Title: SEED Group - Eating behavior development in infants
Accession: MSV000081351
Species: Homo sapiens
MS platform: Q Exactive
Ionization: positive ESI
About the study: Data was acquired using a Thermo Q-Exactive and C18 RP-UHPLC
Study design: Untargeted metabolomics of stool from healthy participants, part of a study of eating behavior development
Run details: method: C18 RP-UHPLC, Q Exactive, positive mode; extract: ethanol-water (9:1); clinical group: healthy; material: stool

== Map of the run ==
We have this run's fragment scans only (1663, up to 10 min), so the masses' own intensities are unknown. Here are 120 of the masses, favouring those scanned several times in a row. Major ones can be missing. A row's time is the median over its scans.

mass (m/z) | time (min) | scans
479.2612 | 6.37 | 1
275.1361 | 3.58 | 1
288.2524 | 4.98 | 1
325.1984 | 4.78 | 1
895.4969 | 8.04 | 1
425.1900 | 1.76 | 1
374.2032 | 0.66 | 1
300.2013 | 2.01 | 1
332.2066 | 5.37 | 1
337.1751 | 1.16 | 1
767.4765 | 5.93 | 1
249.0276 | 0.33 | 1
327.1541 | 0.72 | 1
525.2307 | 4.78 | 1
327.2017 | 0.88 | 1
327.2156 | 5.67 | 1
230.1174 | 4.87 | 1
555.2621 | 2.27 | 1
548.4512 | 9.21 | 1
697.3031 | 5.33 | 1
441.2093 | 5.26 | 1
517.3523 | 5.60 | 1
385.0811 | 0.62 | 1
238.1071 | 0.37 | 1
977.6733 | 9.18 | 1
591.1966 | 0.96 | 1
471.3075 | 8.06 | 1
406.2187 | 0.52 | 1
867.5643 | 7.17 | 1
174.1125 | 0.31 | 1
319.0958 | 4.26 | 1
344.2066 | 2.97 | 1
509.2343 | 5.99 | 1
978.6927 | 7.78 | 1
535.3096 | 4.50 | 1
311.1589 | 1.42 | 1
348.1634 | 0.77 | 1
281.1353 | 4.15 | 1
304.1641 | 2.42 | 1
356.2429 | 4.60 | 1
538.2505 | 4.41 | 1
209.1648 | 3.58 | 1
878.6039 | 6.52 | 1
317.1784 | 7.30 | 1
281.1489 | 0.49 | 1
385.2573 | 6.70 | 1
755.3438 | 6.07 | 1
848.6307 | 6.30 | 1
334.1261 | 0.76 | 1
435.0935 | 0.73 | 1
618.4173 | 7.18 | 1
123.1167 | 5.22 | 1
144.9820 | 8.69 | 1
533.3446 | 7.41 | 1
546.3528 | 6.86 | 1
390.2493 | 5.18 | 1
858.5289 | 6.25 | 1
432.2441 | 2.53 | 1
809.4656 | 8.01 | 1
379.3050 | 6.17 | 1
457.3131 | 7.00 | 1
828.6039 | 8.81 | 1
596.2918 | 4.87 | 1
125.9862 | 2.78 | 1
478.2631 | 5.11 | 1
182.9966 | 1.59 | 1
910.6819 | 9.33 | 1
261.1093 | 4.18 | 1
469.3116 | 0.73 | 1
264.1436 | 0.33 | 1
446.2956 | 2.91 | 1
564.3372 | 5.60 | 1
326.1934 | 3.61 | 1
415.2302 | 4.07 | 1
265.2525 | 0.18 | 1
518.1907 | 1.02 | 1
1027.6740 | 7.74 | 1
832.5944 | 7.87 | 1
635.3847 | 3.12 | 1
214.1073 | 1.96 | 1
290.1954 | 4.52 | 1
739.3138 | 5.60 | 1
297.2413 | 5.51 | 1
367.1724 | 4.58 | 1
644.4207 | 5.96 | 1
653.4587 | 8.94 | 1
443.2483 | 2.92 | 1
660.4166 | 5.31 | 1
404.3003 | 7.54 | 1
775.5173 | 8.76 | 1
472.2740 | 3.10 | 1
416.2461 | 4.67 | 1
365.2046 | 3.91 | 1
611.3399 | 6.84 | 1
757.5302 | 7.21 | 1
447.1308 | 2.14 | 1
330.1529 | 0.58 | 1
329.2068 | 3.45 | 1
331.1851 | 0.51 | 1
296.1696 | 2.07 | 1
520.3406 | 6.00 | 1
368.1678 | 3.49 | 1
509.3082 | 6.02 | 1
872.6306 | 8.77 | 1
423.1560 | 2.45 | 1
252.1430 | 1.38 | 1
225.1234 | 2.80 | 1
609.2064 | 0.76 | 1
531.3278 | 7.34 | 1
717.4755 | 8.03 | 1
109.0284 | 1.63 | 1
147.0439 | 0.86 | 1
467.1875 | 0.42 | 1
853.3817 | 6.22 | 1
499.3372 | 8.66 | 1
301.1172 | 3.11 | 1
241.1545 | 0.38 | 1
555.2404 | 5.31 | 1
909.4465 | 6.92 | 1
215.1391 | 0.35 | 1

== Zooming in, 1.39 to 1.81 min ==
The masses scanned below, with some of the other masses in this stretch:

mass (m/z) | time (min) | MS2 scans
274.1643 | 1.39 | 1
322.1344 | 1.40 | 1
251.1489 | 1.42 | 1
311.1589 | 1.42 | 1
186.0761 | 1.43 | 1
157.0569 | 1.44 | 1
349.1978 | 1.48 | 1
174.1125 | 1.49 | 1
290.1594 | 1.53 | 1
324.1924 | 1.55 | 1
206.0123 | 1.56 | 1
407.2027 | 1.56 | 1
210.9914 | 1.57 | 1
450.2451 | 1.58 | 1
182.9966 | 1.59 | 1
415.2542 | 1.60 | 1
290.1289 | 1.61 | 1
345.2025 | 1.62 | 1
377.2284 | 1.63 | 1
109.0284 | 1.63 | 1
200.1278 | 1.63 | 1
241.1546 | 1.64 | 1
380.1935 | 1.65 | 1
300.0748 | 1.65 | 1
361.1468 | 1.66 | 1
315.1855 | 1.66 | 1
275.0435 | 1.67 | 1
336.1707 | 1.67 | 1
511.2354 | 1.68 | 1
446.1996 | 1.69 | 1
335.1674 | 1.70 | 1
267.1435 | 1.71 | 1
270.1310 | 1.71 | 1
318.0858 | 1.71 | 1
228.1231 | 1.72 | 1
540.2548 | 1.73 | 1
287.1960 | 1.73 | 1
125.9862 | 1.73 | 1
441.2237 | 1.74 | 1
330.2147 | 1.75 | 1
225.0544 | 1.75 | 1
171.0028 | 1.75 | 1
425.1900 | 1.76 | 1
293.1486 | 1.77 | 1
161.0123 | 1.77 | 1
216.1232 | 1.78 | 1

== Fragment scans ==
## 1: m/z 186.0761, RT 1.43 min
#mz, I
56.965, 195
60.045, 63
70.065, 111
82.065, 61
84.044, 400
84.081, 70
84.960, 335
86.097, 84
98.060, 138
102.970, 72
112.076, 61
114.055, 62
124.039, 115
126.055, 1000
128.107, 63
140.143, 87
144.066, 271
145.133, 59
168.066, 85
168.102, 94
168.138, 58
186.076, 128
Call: Composition C8H12NO4+; not identified further. (p = 1.00).
Chance of each structure for C8H13NO5 [M+H-H2O]+:
CC(=O)NC1C2OCC(O2)C(O)C1O, p=0.16
not listed, p=0.84
Annotated peaks:
186.076: precursor
168.066: C8H10NO3+ (loss of H2O)
144.066: C6H10NO3+ (loss of C2H2O)
126.055: C6H8NO2+ (loss of C2H4O2)
124.039: C6H6NO2+ (loss of C2H6O2)
114.055: C5H8NO2+ (loss of C3H4O2)
112.076: C6H10NO+ (loss of C2H2O3)
98.060: C5H8NO+ (loss of C3H4O3)
86.097: C5H12N+ (loss of C3O4)
84.081: C5H10N+
84.044: C4H6NO+
82.065: C5H8N+
70.065: C4H8N+
60.045: C2H6NO+

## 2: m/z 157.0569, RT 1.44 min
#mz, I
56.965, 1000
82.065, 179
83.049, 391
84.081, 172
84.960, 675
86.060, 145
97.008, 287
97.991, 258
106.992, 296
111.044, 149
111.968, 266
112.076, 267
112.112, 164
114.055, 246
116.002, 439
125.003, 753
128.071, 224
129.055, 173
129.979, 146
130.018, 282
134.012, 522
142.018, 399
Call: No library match. No formula scored well. Fragments with one fitting formula: 112.076 C6H10NO+, 86.060 C4H8NO+, 84.081 C5H10N+, 83.049 C5H7O+, 82.065 C5H8N+.

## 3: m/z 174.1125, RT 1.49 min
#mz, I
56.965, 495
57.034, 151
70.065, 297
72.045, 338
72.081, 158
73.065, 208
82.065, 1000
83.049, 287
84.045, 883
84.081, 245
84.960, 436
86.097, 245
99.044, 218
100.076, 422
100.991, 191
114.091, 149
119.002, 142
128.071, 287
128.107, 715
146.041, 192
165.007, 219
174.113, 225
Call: Composition C8H16NO3+; not identified further. (p = 1.00).
Annotated peaks:
174.113: precursor
128.107: C7H14NO+ (loss of CH2O2)
128.071: C6H10NO2+ (loss of C2H6O)
114.091: C6H12NO+ (loss of C2H4O2)
100.076: C5H10NO+ (loss of C3H6O2)
99.044: C5H7O2+ (loss of C3H9NO)
86.097: C5H12N+ (loss of C3H4O3)
84.081: C5H10N+ (loss of C3H6O3)
84.045: C4H6NO+ (loss of C4H10O2)
83.049: C5H7O+ (loss of C3H9NO2)
82.065: C5H8N+ (loss of C3H8O3)
73.065: C4H9O+
72.081: C4H10N+
72.045: C3H6NO+
70.065: C4H8N+
57.034: C3H5O+

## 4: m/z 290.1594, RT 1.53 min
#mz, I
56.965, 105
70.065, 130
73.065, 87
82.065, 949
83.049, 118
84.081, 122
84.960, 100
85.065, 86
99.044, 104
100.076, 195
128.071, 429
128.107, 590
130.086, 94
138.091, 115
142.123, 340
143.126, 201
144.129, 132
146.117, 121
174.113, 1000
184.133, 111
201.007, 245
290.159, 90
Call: C13H24NO6+; most likely C13H23NO6 as [M+H]+. No structure assigned. (p = 0.90).
Annotated peaks:
290.159: precursor
184.133: C10H18NO2+
174.113: C8H16NO3+
146.117: C7H16NO2+
142.123: C8H16NO+
138.091: C8H12NO+
130.086: C6H12NO2+
128.107: C7H14NO+
128.071: C6H10NO2+
100.076: C5H10NO+
99.044: C5H7O2+
85.065: C5H9O+
84.081: C5H10N+
83.049: C5H7O+
82.065: C5H8N+
73.065: C4H9O+
70.065: C4H8N+

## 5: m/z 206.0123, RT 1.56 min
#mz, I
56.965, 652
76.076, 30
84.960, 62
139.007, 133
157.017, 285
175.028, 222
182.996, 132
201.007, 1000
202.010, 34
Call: Likely calcium adduct ion: CaC8H8NO3+. (p = 0.67)

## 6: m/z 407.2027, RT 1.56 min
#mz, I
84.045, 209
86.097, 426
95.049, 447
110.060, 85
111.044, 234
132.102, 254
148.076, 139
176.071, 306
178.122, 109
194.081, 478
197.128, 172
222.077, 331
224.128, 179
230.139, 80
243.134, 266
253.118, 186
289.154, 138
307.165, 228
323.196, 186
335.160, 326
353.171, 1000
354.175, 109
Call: C17H31N2O9+; most likely C17H30N2O9 as [M+H]+. No structure assigned. (p = 0.75).
Annotated peaks:
353.171: C17H25N2O6+ (loss of 3 H2O)
335.160: C17H23N2O5+
307.165: C16H23N2O4+
289.154: C16H21N2O3+
243.134: C11H19N2O4+
230.139: C11H20NO4+
224.128: C12H18NO3+
222.077: C11H12NO4+
197.128: C10H17N2O2+
194.081: C10H12NO3+
178.122: C11H16NO+
176.071: C10H10NO2+
148.076: C9H10NO+
132.102: C6H14NO2+
111.044: C6H7O2+
110.060: C6H8NO+
95.049: C6H7O+
86.097: C5H12N+
84.045: C4H6NO+

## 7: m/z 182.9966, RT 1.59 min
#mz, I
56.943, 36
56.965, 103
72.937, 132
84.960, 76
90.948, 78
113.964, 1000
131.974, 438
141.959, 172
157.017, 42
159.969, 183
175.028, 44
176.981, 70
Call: Likely iron adduct ion: FeC4H7N4O+. (p = 0.87)

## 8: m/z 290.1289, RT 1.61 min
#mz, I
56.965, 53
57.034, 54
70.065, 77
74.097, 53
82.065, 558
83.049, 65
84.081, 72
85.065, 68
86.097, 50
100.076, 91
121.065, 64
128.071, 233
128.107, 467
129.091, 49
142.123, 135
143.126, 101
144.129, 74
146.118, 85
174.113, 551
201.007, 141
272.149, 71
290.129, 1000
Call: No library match. No formula scored well. Fragments with one fitting formula: 100.076 C5H10NO+, 86.097 C5H12N+, 85.065 C5H9O+, 84.081 C5H10N+, 83.049 C5H7O+, 82.065 C5H8N+, 74.097 C4H12N+, 70.065 C4H8N+, 57.034 C3H5O+.

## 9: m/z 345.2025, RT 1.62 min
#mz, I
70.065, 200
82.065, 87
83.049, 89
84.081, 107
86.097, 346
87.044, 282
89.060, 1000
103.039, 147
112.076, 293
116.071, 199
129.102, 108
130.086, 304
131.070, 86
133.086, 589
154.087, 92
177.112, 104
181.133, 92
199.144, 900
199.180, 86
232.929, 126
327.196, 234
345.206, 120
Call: Tentative composition C16H29N2O6+. This spectrum alone may not be enough to confirm it. (p = 0.71).
Annotated peaks:
345.206: precursor
199.180: C11H23N2O+
199.144: C10H19N2O2+
181.133: C10H17N2O+
177.112: C8H17O4+
154.087: C8H12NO2+
131.070: C6H11O3+
130.086: C6H12NO2+
129.102: C6H13N2O+
116.071: C5H10NO2+
112.076: C6H10NO+
103.039: C4H7O3+
89.060: C4H9O2+
87.044: C4H7O2+
86.097: C5H12N+
84.081: C5H10N+
83.049: C5H7O+
82.065: C5H8N+
70.065: C4H8N+

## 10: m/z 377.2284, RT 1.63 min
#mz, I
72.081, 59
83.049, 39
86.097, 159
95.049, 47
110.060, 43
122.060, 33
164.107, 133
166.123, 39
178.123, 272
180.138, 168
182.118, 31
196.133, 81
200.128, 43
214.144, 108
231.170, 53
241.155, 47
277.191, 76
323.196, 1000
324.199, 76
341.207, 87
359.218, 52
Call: C17H33N2O7+; most likely C17H32N2O7 as [M+H]+. No structure assigned. (p = 0.87).
Annotated peaks:
359.218: C17H31N2O6+ (loss of H2O)
341.207: C17H29N2O5+ (loss of 2 H2O)
323.196: C17H27N2O4+ (loss of 3 H2O)
277.191: C16H25N2O2+
241.155: C12H21N2O3+
231.170: C11H23N2O3+
214.144: C11H20NO3+
200.128: C10H18NO3+
196.133: C11H18NO2+
180.138: C11H18NO+
178.123: C11H16NO+
164.107: C10H14NO+
110.060: C6H8NO+
95.049: C6H7O+
86.097: C5H12N+
72.081: C4H10N+

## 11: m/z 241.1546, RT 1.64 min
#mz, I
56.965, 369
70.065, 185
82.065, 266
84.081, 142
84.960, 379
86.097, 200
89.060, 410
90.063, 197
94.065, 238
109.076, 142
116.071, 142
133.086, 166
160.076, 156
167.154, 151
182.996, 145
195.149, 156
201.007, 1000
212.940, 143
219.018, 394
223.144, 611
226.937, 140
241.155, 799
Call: Tentative composition C12H21N2O3+.

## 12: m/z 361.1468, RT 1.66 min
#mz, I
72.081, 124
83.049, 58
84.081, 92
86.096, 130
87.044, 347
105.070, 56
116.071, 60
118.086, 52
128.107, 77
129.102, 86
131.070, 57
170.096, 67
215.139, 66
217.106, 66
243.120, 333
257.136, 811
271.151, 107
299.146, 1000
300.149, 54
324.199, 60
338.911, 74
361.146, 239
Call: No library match. No formula scored well. Fragments with one fitting formula: 170.096 C12H12N+, 129.102 C6H13N2O+, 128.107 C7H14NO+, 118.086 C5H12NO2+, 116.071 C5H10NO2+, 105.070 C8H9+, 87.044 C4H7O2+, 86.096 C5H12N+, 84.081 C5H10N+, 83.049 C5H7O+, 72.081 C4H10N+.

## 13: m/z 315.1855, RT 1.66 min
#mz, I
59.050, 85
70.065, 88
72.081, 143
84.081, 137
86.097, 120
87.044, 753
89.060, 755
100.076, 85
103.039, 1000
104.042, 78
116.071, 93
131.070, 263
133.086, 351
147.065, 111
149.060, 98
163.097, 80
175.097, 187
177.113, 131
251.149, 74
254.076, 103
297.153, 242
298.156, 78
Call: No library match. No formula scored well. Fragments with one fitting formula: 116.071 C5H10NO2+, 103.039 C4H7O3+, 100.076 C5H10NO+, 89.060 C4H9O2+, 87.044 C4H7O2+, 86.097 C5H12N+, 84.081 C5H10N+, 72.081 C4H10N+, 70.065 C4H8N+, 59.050 C3H7O+.

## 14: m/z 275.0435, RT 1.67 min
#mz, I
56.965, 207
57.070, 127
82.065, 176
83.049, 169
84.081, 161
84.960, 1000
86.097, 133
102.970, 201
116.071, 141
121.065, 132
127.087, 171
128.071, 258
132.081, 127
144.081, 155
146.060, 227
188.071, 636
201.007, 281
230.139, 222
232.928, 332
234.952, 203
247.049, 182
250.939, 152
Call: Likely calcium adduct ion: CaC6H18NO6Cl+. (p = 0.56)

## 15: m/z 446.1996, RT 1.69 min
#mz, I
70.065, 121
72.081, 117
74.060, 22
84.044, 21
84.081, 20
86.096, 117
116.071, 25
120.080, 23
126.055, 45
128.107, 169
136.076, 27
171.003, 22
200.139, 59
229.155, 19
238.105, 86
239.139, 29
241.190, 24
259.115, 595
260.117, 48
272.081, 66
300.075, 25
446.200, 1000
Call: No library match. No formula scored well. Fragments with one fitting formula: 128.107 C7H14NO+, 126.055 C6H8NO2+, 86.096 C5H12N+, 72.081 C4H10N+, 70.065 C4H8N+.

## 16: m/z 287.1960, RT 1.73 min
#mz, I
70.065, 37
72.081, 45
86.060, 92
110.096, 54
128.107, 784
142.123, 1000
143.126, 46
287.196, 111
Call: C14H27N2O4+; most likely C14H26N2O4 as [M+H]+. No structure assigned. (p = 0.95). Likely class: Carboxylic acids and derivatives.
Annotated peaks:
287.196: precursor
142.123: C8H16NO+
128.107: C7H14NO+
110.096: C7H12N+
86.060: C4H8NO+
72.081: C4H10N+

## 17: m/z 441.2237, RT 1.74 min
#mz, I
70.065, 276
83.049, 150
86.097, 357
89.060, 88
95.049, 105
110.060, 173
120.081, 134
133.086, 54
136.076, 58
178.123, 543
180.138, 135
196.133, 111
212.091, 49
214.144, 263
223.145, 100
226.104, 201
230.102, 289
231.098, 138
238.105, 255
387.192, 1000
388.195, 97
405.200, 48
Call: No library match. Candidate ion formulas, none certain: C21H33N2O8+, score 0.18. Losses from the precursor: 3 H2O to 387.192. Fragments with one fitting formula: 136.076 C8H10NO+, 120.081 C8H10N+, 110.060 C6H8NO+, 95.049 C6H7O+, 89.060 C4H9O2+, 86.097 C5H12N+, 83.049 C5H7O+, 70.065 C4H8N+.

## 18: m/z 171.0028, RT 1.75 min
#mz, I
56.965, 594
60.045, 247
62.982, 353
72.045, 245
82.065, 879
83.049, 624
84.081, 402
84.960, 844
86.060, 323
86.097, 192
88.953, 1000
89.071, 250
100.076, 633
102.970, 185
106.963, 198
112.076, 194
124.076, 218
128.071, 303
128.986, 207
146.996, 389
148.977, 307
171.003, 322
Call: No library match. No formula scored well.

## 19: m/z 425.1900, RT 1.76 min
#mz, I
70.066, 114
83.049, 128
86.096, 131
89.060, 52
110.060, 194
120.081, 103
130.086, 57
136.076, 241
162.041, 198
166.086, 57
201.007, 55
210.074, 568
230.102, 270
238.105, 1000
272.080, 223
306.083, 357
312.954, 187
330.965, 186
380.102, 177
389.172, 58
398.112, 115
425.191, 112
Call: C20H29N2O8+; most likely C20H28N2O8 as [M+H]+. No structure assigned. (p = 0.74). Likely class: Carboxylic acids and derivatives. A better scan would help confirm this.
Chance of each structure for C20H28N2O8 [M+H]+:
O=C(CNC(Cc1ccccc1)C(=O)N1CCCC1C(=O)O)C(O)C(O)C(O)CO (in silico), p=0.10
O=C(O)C1CCCN1C(=O)C(Cc1ccccc1)NCC1(O)OC(CO)C(O)C1O (in silico), p=0.04
not listed, p=0.86
Annotated peaks:
425.191: precursor
389.172: C20H25N2O6+ (loss of 2 H2O)
306.083: C14H14N2O6+•
230.102: C10H16NO5+
166.086: C9H12NO2+
136.076: C8H10NO+
130.086: C6H12NO2+
120.081: C8H10N+
110.060: C6H8NO+
89.060: C4H9O2+
86.096: C5H12N+
83.049: C5H7O+
70.066: C4H8N+

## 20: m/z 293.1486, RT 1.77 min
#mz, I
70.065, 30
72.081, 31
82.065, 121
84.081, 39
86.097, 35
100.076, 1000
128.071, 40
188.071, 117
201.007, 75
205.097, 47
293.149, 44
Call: C15H21N2O4+; most likely C15H20N2O4 as [M+H]+. No structure assigned. (p = 0.94). Likely class: Carboxylic acids and derivatives.
Annotated peaks:
293.149: precursor
205.097: C11H13N2O2+ (loss of C4H8O2)
188.071: C11H10NO2+
128.071: C6H10NO2+
100.076: C5H10NO+
82.065: C5H8N+

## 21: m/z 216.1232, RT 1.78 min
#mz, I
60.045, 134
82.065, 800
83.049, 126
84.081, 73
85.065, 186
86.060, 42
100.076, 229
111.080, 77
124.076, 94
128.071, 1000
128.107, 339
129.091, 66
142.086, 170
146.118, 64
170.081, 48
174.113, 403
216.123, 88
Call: Composition C10H18NO4+; not identified further. (p = 0.99).
Annotated peaks:
216.123: precursor
174.113: C8H16NO3+ (loss of C2H2O)
170.081: C8H12NO3+ (loss of C2H6O)
146.118: C7H16NO2+ (loss of C3H2O2)
142.086: C7H12NO2+ (loss of C3H6O2)
129.091: C7H13O2+ (loss of C3H5NO2)
128.107: C7H14NO+ (loss of C3H4O3)
128.071: C6H10NO2+ (loss of C4H8O2)
124.076: C7H10NO+ (loss of C3H8O3)
111.080: C7H11O+
100.076: C5H10NO+
86.060: C4H8NO+
85.065: C5H9O+
84.081: C5H10N+
83.049: C5H7O+
82.065: C5H8N+
60.045: C2H6NO+

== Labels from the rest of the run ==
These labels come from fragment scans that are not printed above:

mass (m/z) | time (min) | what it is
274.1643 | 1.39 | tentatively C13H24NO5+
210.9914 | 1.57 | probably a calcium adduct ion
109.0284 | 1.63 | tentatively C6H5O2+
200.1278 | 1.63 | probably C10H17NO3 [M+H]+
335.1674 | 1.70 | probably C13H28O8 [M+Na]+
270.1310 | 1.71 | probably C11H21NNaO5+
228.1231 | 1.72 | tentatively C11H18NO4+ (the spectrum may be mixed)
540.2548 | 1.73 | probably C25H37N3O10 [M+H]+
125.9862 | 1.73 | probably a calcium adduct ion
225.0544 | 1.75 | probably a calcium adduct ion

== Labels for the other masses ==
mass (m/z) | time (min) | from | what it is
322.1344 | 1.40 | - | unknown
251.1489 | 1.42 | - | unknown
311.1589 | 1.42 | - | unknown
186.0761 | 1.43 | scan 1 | C8H12NO4+
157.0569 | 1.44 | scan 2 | unknown
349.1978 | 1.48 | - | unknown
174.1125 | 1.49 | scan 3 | C8H16NO3+
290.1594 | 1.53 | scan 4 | probably C13H23NO6 [M+H]+
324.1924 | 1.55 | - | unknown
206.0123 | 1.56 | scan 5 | probably a calcium adduct ion
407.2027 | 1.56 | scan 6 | probably C17H30N2O9 [M+H]+
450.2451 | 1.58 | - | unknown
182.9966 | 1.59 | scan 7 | probably an iron adduct ion
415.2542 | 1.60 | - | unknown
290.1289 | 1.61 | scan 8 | unknown
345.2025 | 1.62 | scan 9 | tentatively C16H29N2O6+
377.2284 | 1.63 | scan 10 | probably C17H32N2O7 [M+H]+
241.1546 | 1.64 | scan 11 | tentatively C12H21N2O3+
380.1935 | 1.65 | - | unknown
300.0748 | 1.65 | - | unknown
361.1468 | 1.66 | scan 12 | unknown
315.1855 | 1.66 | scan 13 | unknown
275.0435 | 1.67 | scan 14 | probably a calcium adduct ion
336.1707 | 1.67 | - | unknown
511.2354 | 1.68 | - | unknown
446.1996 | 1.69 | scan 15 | unknown
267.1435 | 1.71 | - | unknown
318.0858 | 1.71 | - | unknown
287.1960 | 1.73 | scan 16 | probably C14H26N2O4 [M+H]+
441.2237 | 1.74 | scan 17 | unknown
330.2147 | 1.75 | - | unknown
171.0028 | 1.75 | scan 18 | unknown
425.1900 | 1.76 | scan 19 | probably C20H28N2O8 [M+H]+
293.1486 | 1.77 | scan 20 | probably C15H20N2O4 [M+H]+
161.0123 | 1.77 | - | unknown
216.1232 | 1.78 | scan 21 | C10H18NO4+